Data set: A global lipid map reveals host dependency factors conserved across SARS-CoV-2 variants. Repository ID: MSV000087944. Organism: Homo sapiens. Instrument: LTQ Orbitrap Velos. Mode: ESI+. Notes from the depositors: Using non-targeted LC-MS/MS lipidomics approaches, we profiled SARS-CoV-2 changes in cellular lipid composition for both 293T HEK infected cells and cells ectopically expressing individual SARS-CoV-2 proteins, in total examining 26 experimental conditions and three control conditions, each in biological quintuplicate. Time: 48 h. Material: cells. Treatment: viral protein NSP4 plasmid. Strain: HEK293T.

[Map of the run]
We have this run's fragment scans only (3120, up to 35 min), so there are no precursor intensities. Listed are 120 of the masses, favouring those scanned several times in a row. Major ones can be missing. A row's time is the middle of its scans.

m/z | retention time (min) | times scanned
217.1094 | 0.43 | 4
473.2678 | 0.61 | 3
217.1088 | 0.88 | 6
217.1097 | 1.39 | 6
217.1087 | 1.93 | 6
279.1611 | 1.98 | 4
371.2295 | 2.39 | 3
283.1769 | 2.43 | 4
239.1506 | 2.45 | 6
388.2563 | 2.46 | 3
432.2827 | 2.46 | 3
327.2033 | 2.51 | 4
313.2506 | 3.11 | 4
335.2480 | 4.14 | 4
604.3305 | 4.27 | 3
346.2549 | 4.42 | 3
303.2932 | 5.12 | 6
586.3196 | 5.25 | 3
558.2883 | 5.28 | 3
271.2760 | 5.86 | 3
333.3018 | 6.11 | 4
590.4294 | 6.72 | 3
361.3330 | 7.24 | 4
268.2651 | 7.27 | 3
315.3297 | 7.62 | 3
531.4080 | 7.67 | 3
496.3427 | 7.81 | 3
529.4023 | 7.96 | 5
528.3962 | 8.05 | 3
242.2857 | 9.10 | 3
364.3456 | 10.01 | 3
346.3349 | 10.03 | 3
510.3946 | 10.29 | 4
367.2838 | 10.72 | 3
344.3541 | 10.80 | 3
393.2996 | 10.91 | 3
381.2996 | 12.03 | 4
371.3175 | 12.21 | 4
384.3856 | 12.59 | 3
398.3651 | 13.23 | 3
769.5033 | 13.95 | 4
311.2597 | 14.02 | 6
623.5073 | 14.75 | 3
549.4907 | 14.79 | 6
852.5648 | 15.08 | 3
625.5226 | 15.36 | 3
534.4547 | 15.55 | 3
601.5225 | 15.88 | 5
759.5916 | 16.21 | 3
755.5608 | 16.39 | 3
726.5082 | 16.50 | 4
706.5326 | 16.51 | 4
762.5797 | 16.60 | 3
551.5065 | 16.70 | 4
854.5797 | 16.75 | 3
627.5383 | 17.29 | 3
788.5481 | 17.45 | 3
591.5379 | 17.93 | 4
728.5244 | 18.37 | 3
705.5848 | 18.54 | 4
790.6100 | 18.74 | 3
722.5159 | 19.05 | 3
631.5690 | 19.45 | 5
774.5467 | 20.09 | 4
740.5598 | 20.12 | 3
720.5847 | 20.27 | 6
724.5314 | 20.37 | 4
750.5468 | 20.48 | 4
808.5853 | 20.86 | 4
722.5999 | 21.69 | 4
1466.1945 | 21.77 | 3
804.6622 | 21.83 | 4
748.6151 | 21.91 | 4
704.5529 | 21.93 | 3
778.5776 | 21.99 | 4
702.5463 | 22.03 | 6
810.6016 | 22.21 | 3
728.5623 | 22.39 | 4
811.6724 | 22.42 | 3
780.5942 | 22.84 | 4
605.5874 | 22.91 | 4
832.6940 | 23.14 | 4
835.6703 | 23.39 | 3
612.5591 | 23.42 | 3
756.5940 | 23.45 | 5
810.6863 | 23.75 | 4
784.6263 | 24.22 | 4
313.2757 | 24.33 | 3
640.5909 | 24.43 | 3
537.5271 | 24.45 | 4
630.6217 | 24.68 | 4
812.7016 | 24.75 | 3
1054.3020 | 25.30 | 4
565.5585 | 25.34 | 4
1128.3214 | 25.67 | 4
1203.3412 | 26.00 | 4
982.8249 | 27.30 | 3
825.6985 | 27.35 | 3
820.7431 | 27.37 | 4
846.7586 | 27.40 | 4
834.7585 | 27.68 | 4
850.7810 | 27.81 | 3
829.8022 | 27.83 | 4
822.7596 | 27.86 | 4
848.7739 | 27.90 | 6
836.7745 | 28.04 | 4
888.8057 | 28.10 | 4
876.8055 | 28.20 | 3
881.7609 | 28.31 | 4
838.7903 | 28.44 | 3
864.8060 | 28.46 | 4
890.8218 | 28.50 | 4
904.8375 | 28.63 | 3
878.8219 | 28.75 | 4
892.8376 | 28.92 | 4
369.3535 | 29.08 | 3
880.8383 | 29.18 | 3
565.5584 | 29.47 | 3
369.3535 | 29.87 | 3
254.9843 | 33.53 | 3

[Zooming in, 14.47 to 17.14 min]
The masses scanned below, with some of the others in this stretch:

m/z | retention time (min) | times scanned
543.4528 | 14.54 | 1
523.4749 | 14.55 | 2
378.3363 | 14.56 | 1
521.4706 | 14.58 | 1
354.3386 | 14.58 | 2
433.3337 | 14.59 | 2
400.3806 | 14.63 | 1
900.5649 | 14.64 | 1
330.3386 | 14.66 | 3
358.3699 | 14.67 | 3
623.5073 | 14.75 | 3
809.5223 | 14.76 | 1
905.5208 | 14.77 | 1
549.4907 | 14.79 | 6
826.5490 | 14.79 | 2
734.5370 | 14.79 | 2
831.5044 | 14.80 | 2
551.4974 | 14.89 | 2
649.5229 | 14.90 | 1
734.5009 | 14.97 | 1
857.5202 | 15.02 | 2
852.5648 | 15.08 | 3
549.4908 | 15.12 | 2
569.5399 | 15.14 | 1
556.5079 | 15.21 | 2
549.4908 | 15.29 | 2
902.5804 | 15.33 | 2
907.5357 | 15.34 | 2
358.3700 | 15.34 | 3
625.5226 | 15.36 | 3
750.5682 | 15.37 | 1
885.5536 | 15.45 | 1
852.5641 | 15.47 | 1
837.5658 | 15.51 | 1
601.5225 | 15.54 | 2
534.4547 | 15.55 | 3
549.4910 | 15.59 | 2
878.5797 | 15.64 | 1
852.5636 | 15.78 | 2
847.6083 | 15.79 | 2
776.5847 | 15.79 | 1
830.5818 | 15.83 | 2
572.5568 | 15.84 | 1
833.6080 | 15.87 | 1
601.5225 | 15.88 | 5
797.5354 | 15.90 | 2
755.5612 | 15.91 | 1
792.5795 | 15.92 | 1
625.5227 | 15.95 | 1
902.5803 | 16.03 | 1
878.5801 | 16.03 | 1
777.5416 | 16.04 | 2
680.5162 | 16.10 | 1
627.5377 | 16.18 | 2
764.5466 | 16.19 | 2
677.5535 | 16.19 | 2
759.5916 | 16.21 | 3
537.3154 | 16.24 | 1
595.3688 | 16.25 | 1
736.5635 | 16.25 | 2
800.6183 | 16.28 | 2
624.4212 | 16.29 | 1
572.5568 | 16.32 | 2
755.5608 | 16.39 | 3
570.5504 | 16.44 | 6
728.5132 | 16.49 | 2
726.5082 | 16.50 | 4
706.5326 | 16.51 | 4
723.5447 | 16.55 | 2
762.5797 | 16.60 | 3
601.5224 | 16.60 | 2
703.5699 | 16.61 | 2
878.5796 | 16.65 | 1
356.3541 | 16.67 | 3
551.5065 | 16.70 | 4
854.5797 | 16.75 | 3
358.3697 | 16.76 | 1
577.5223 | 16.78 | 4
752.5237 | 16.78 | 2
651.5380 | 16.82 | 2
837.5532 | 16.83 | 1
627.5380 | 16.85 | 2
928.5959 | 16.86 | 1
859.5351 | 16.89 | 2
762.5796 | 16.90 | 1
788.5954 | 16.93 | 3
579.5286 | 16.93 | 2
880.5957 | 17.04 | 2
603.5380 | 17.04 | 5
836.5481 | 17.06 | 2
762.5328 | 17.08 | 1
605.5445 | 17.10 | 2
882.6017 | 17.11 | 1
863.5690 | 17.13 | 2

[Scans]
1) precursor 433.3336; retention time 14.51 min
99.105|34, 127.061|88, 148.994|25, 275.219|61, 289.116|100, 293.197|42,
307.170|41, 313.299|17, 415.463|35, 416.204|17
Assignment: Tentative composition C27H45O4+. This scan alone may not settle the call. Some main peaks are unassigned, so the spectrum may be mixed.

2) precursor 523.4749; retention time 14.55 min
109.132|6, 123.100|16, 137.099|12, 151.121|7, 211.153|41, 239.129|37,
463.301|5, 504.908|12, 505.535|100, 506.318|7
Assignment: The ion is C33H63O4+. This scan alone may not settle the call. Some main peaks are unassigned, so the spectrum may be mixed.

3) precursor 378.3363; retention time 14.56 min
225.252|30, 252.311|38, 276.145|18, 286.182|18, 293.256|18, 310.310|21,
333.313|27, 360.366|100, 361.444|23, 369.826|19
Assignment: Tentative composition C22H45NNaO2+. This ion alone may not settle the call. Some main peaks are unassigned, so the spectrum may be mixed.

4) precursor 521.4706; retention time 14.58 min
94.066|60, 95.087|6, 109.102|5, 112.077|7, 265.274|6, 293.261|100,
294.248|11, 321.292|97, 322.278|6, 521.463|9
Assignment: Formula candidates: C32H61N2O3+, score 0.69. The first would be C32H60N2O3 as [M+H]+. Under C32H61N2O3+: fragments: 321.292 C20H37N2O+, 293.261 C18H33N2O+, 112.077 C6H10NO+, 109.102 C8H13+, 95.087 C7H11+, 94.066 C6H8N+.

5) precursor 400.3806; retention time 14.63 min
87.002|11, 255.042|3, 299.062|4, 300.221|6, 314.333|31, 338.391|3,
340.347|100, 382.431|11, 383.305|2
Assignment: The ion is C24H50NO3+. This scan alone may not settle the call. Some main peaks are unassigned, so the spectrum may be mixed.

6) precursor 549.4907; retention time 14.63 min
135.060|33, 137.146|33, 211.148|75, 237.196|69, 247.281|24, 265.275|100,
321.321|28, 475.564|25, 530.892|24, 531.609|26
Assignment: The ion is C35H65O4+. This scan alone may not settle the call. Some main peaks are unassigned, so the spectrum may be mixed.

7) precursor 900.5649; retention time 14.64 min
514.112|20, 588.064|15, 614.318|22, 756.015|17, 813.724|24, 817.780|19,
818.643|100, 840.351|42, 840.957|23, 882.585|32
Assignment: Tentative composition C47H83NO13P+. This scan alone may not settle the call. Some main peaks are unassigned, so the spectrum may be mixed.

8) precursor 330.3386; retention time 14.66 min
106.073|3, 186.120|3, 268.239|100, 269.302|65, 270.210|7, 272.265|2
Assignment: Tentative composition C20H44NO2+. Some main peaks are unassigned, so the spectrum may be mixed.

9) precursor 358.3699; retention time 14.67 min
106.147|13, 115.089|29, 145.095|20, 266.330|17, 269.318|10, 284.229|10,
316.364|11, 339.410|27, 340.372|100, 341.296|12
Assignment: Tentative composition C22H48NO2+.

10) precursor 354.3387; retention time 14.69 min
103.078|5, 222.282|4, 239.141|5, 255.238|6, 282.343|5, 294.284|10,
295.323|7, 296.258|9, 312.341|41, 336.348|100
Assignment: Tentative composition C22H44NO2+. Some main peaks are unassigned, so the spectrum may be mixed.

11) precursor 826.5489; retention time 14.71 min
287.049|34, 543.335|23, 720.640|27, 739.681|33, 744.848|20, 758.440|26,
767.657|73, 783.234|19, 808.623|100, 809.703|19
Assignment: Tentative composition C41H81NO13P+. This ion alone may not settle the call. Some main peaks are unassigned, so the spectrum may be mixed.

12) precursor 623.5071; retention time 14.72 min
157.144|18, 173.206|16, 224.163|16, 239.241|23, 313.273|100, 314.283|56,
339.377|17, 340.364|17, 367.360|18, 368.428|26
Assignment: The ion is C41H67O4+. This scan alone may not settle the call. Some main peaks are unassigned, so the spectrum may be mixed.

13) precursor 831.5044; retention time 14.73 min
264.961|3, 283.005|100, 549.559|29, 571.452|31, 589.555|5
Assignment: Tentative composition C41H77NaO13P+. This scan alone may not settle the call.

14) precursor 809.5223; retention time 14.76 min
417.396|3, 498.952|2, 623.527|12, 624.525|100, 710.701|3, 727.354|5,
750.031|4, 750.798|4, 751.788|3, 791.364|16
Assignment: Tentative composition C41H78O13P+. This ion alone may not settle the call.

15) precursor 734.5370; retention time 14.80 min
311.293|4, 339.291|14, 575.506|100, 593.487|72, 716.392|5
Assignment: Tentative composition C39H77NO9P+.
Peak assignments:
339.291: C21H39O3+
575.506: C37H67O4+

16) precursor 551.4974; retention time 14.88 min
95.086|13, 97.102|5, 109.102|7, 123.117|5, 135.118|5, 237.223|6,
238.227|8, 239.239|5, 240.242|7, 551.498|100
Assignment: Fragments with one fitting formula: 135.118 C10H15+, 123.117 C9H15+, 109.102 C8H13+, 97.102 C7H13+, 95.086 C7H11+.

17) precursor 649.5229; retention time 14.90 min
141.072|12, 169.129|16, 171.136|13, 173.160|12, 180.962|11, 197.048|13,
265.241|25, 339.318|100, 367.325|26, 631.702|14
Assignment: Tentative composition C43H69O4+. This scan alone may not settle the call. Some main peaks are unassigned, so the spectrum may be mixed.

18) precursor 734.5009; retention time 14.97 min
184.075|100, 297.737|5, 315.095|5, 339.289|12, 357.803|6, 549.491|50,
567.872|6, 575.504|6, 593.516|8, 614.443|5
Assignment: Level 3: PS 32:1 | C38H72NO10P | [M+H]+.
Peak assignments:
549.491: C35H65O4+
593.516: C37H69O5+
614.443: C30H65NO9P+

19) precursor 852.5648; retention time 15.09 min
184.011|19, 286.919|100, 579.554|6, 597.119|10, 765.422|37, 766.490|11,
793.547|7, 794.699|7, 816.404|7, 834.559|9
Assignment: Tentative composition C43H83NO13P+. This ion alone may not settle the call. Some main peaks are unassigned, so the spectrum may be mixed.

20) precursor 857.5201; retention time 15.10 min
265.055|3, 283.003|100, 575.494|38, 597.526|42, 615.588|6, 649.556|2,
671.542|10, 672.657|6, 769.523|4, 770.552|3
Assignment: Tentative composition C43H79NaO13P+. This scan alone may not settle the call.

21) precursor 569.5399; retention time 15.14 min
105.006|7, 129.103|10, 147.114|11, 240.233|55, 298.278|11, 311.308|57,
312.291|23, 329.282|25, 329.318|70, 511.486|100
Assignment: Formula candidates: C33H69N4O3+, score 0.10. Fragments with one fitting formula: 147.114 C6H15N2O2+, 129.103 C6H13N2O+.

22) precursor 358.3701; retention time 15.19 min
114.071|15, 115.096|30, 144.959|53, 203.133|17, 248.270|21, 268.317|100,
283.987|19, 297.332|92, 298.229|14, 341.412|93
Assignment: Tentative composition C22H48NO2+.

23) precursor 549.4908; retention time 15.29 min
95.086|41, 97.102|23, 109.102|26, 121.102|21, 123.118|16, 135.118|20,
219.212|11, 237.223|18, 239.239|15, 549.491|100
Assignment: The ion is C35H65O4+.
Peak assignments:
95.086: C7H11+
97.102: C7H13+
109.102: C8H13+
121.102: C9H13+
123.118: C9H15+
135.118: C10H15+
219.212: C16H27+
237.223: C16H29O+
239.239: C16H31O+
549.491: C35H65O4+ (precursor)

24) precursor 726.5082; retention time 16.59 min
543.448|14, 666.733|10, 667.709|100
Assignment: Tentative composition C38H74NNaO8P+. This scan alone may not settle the call. Some main peaks are unassigned, so the spectrum may be mixed.

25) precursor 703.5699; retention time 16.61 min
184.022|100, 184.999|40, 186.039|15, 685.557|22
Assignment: Tentative composition C47H75O4+. This scan alone may not settle the call. Some main peaks are unassigned, so the spectrum may be mixed.

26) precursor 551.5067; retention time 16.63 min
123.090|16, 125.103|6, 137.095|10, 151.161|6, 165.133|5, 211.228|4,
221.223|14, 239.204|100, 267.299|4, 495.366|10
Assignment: The ion is C35H67O4+. This scan alone may not settle the call. Some main peaks are unassigned, so the spectrum may be mixed.

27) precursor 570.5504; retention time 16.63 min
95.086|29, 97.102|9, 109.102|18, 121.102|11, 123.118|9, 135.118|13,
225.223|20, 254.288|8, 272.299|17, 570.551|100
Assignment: Tentative composition C35H72NO4+. This scan alone may not settle the call.
Peak assignments:
95.086: C7H11+
97.102: C7H13+
109.102: C8H13+
121.102: C9H13+
123.118: C9H15+
135.118: C10H15+
225.223: C15H29O+
570.551: C35H72NO4+ (precursor)

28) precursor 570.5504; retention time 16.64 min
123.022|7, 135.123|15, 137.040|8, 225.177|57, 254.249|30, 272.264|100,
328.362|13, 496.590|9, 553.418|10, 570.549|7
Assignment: Tentative composition C35H72NO4+. This scan alone may not settle the call. Some main peaks are unassigned, so the spectrum may be mixed.

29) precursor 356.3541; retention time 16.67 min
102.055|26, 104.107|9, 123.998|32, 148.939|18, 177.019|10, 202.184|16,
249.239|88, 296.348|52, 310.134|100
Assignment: Likely formula C22H45NO2 ([M+H]+, ion C22H46NO2+). Some main peaks are unassigned, so the spectrum may be mixed.

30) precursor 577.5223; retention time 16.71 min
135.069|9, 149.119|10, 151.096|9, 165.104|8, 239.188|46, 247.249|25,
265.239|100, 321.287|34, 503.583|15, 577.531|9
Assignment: Tentative composition C37H69O4+. This scan alone may not settle the call. Some main peaks are unassigned, so the spectrum may be mixed.

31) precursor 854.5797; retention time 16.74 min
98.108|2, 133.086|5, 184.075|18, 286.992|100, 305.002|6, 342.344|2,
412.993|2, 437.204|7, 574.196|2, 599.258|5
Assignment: Tentative composition C43H85NO13P+. This scan alone may not settle the call.

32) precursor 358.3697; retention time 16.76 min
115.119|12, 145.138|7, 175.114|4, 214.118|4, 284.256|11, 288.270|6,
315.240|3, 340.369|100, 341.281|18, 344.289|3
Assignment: Tentative composition C22H48NO2+.

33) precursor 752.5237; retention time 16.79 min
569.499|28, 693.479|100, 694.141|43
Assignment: The ion is C40H76NNaO8P+. This scan alone may not settle the call.

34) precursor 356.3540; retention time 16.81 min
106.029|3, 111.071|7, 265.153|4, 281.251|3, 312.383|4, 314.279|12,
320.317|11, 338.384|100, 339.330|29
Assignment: The ion is C22H46NO2+. Some main peaks are unassigned, so the spectrum may be mixed.

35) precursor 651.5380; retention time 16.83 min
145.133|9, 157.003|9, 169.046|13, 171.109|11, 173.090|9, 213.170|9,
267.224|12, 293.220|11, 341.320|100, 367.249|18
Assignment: Tentative composition C43H71O4+. This scan alone may not settle the call.

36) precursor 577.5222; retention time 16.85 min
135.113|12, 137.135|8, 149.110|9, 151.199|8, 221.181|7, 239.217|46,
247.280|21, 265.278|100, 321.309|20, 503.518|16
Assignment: The ion is C37H69O4+. This scan alone may not settle the call. Some main peaks are unassigned, so the spectrum may be mixed.

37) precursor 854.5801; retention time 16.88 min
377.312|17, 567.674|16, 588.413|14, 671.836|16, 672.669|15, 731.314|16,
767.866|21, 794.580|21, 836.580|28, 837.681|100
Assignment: Tentative composition C43H85NO13P+. This scan alone may not settle the call.

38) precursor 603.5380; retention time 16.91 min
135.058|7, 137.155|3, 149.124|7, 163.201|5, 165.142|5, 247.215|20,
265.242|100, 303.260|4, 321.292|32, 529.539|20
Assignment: Tentative composition C39H71O4+. Some main peaks are unassigned, so the spectrum may be mixed.

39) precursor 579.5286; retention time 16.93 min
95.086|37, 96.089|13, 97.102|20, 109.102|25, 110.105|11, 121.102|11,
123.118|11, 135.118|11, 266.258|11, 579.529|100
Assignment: Fragments with one fitting formula: 135.118 C10H15+, 123.118 C9H15+, 121.102 C9H13+, 109.102 C8H13+, 97.102 C7H13+, 95.086 C7H11+.

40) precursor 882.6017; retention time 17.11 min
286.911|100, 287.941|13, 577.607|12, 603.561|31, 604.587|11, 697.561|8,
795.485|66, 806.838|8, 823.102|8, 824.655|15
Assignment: Tentative composition C45H87NO13P+. The selected precursor is its M+2 isotope peak.

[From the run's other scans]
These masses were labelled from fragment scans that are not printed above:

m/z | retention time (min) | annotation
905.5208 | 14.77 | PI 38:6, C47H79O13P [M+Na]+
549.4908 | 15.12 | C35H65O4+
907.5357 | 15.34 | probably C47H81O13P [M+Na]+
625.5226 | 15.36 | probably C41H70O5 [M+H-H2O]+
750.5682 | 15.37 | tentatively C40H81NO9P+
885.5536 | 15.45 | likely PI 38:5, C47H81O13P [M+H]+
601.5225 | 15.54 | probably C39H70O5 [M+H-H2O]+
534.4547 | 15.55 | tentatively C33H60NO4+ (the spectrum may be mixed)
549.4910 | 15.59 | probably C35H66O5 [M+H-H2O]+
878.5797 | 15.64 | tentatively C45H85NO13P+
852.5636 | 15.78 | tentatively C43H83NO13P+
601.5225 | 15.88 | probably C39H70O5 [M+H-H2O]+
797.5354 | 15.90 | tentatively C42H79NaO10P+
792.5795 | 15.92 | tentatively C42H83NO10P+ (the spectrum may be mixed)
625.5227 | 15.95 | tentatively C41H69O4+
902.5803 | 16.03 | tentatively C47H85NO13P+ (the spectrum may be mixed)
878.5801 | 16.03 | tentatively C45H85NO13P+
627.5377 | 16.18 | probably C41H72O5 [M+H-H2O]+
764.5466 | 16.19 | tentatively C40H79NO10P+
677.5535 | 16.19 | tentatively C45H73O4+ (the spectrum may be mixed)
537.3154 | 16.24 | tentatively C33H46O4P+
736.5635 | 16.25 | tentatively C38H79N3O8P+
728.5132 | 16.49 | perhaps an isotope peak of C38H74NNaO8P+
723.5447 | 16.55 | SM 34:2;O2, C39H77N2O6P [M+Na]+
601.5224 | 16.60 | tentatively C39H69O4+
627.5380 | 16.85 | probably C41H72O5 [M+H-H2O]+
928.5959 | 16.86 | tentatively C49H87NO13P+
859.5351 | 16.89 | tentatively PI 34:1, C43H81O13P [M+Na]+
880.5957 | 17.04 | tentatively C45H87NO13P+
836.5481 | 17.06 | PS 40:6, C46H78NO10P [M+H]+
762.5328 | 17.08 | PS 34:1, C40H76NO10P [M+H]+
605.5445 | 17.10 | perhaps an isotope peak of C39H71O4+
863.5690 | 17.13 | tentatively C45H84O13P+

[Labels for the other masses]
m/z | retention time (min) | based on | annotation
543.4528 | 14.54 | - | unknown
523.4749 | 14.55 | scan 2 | probably C33H63O4+ (the spectrum may be mixed)
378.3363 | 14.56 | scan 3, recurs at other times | tentatively C22H45NNaO2+ (the spectrum may be mixed) (perhaps background, or a peak's tail)
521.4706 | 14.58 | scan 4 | unknown
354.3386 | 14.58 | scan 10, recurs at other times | tentatively C22H44NO2+ (the spectrum may be mixed) (perhaps background, or a peak's tail)
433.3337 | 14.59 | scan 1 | tentatively C27H45O4+ (the spectrum may be mixed)
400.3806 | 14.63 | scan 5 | probably C24H50NO3+ (the spectrum may be mixed)
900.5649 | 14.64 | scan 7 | tentatively C47H83NO13P+ (the spectrum may be mixed)
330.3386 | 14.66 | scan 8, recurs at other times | tentatively C20H44NO2+ (the spectrum may be mixed) (perhaps background, or a peak's tail)
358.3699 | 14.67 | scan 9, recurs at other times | tentatively C22H48NO2+ (perhaps background, or a peak's tail)
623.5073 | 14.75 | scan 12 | probably C41H67O4+ (the spectrum may be mixed)
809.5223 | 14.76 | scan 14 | tentatively C41H78O13P+
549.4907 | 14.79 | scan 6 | probably C35H65O4+ (the spectrum may be mixed)
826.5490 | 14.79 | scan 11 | tentatively C41H81NO13P+ (the spectrum may be mixed)
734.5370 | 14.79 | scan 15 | tentatively C39H77NO9P+
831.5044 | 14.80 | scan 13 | tentatively C41H77NaO13P+
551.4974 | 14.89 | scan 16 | unknown
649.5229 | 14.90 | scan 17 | tentatively C43H69O4+ (the spectrum may be mixed)
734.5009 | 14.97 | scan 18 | PS 32:1, C38H72NO10P [M+H]+
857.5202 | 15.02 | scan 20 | tentatively C43H79NaO13P+
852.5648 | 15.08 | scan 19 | tentatively C43H83NO13P+ (the spectrum may be mixed)
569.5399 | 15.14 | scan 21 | unknown
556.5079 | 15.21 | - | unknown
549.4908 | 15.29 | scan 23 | C35H65O4+
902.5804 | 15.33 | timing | probably [M+NH4]+ of the molecule that gives 907.5357 (C47H81O13P)
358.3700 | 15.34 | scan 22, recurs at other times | tentatively C22H48NO2+ (perhaps background, or a peak's tail)
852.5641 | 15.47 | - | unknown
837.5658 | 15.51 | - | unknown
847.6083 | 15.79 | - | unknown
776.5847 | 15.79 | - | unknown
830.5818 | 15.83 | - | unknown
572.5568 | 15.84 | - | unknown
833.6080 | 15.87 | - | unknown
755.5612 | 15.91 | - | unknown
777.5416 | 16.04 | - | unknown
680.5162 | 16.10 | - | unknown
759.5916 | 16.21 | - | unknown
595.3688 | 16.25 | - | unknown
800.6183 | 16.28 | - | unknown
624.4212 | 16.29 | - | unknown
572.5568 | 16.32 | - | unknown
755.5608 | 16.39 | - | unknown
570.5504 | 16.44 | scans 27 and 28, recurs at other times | tentatively C35H72NO4+ (perhaps background, or a peak's tail)
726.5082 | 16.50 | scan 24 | tentatively C38H74NNaO8P+ (the spectrum may be mixed)
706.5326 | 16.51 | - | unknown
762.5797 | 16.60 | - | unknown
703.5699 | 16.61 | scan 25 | tentatively C47H75O4+ (the spectrum may be mixed)
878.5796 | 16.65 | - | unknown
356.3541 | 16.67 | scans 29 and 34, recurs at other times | probably C22H45NO2 [M+H]+ (the spectrum may be mixed) (perhaps background, or a peak's tail)
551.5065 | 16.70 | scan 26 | probably C35H67O4+ (the spectrum may be mixed)
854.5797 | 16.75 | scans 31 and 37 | tentatively C43H85NO13P+
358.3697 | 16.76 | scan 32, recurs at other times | tentatively C22H48NO2+ (perhaps background, or a peak's tail)
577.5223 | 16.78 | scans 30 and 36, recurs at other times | tentatively C37H69O4+ (the spectrum may be mixed) (perhaps background, or a peak's tail)
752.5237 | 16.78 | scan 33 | probably C40H76NNaO8P+
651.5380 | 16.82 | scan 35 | tentatively C43H71O4+
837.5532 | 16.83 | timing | probably [M+H]+ of the molecule that gives 859.5351 (tentatively PI 34:1)
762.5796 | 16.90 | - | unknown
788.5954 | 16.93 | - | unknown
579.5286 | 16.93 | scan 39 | unknown
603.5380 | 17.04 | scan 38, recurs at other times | tentatively C39H71O4+ (the spectrum may be mixed) (perhaps background, or a peak's tail)
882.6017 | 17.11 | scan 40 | perhaps an isotope peak of C45H87NO13P+

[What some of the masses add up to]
- At 15.34 min, 2 masses probably come from one molecule, C47H81O13P: 907.5357 [M+Na]+ and 902.5804 [M+NH4]+.
- At 16.89 min, 2 masses probably come from one molecule, tentatively PI 34:1 (C43H81O13P): 859.5351 [M+Na]+ and 837.5532 [M+H]+.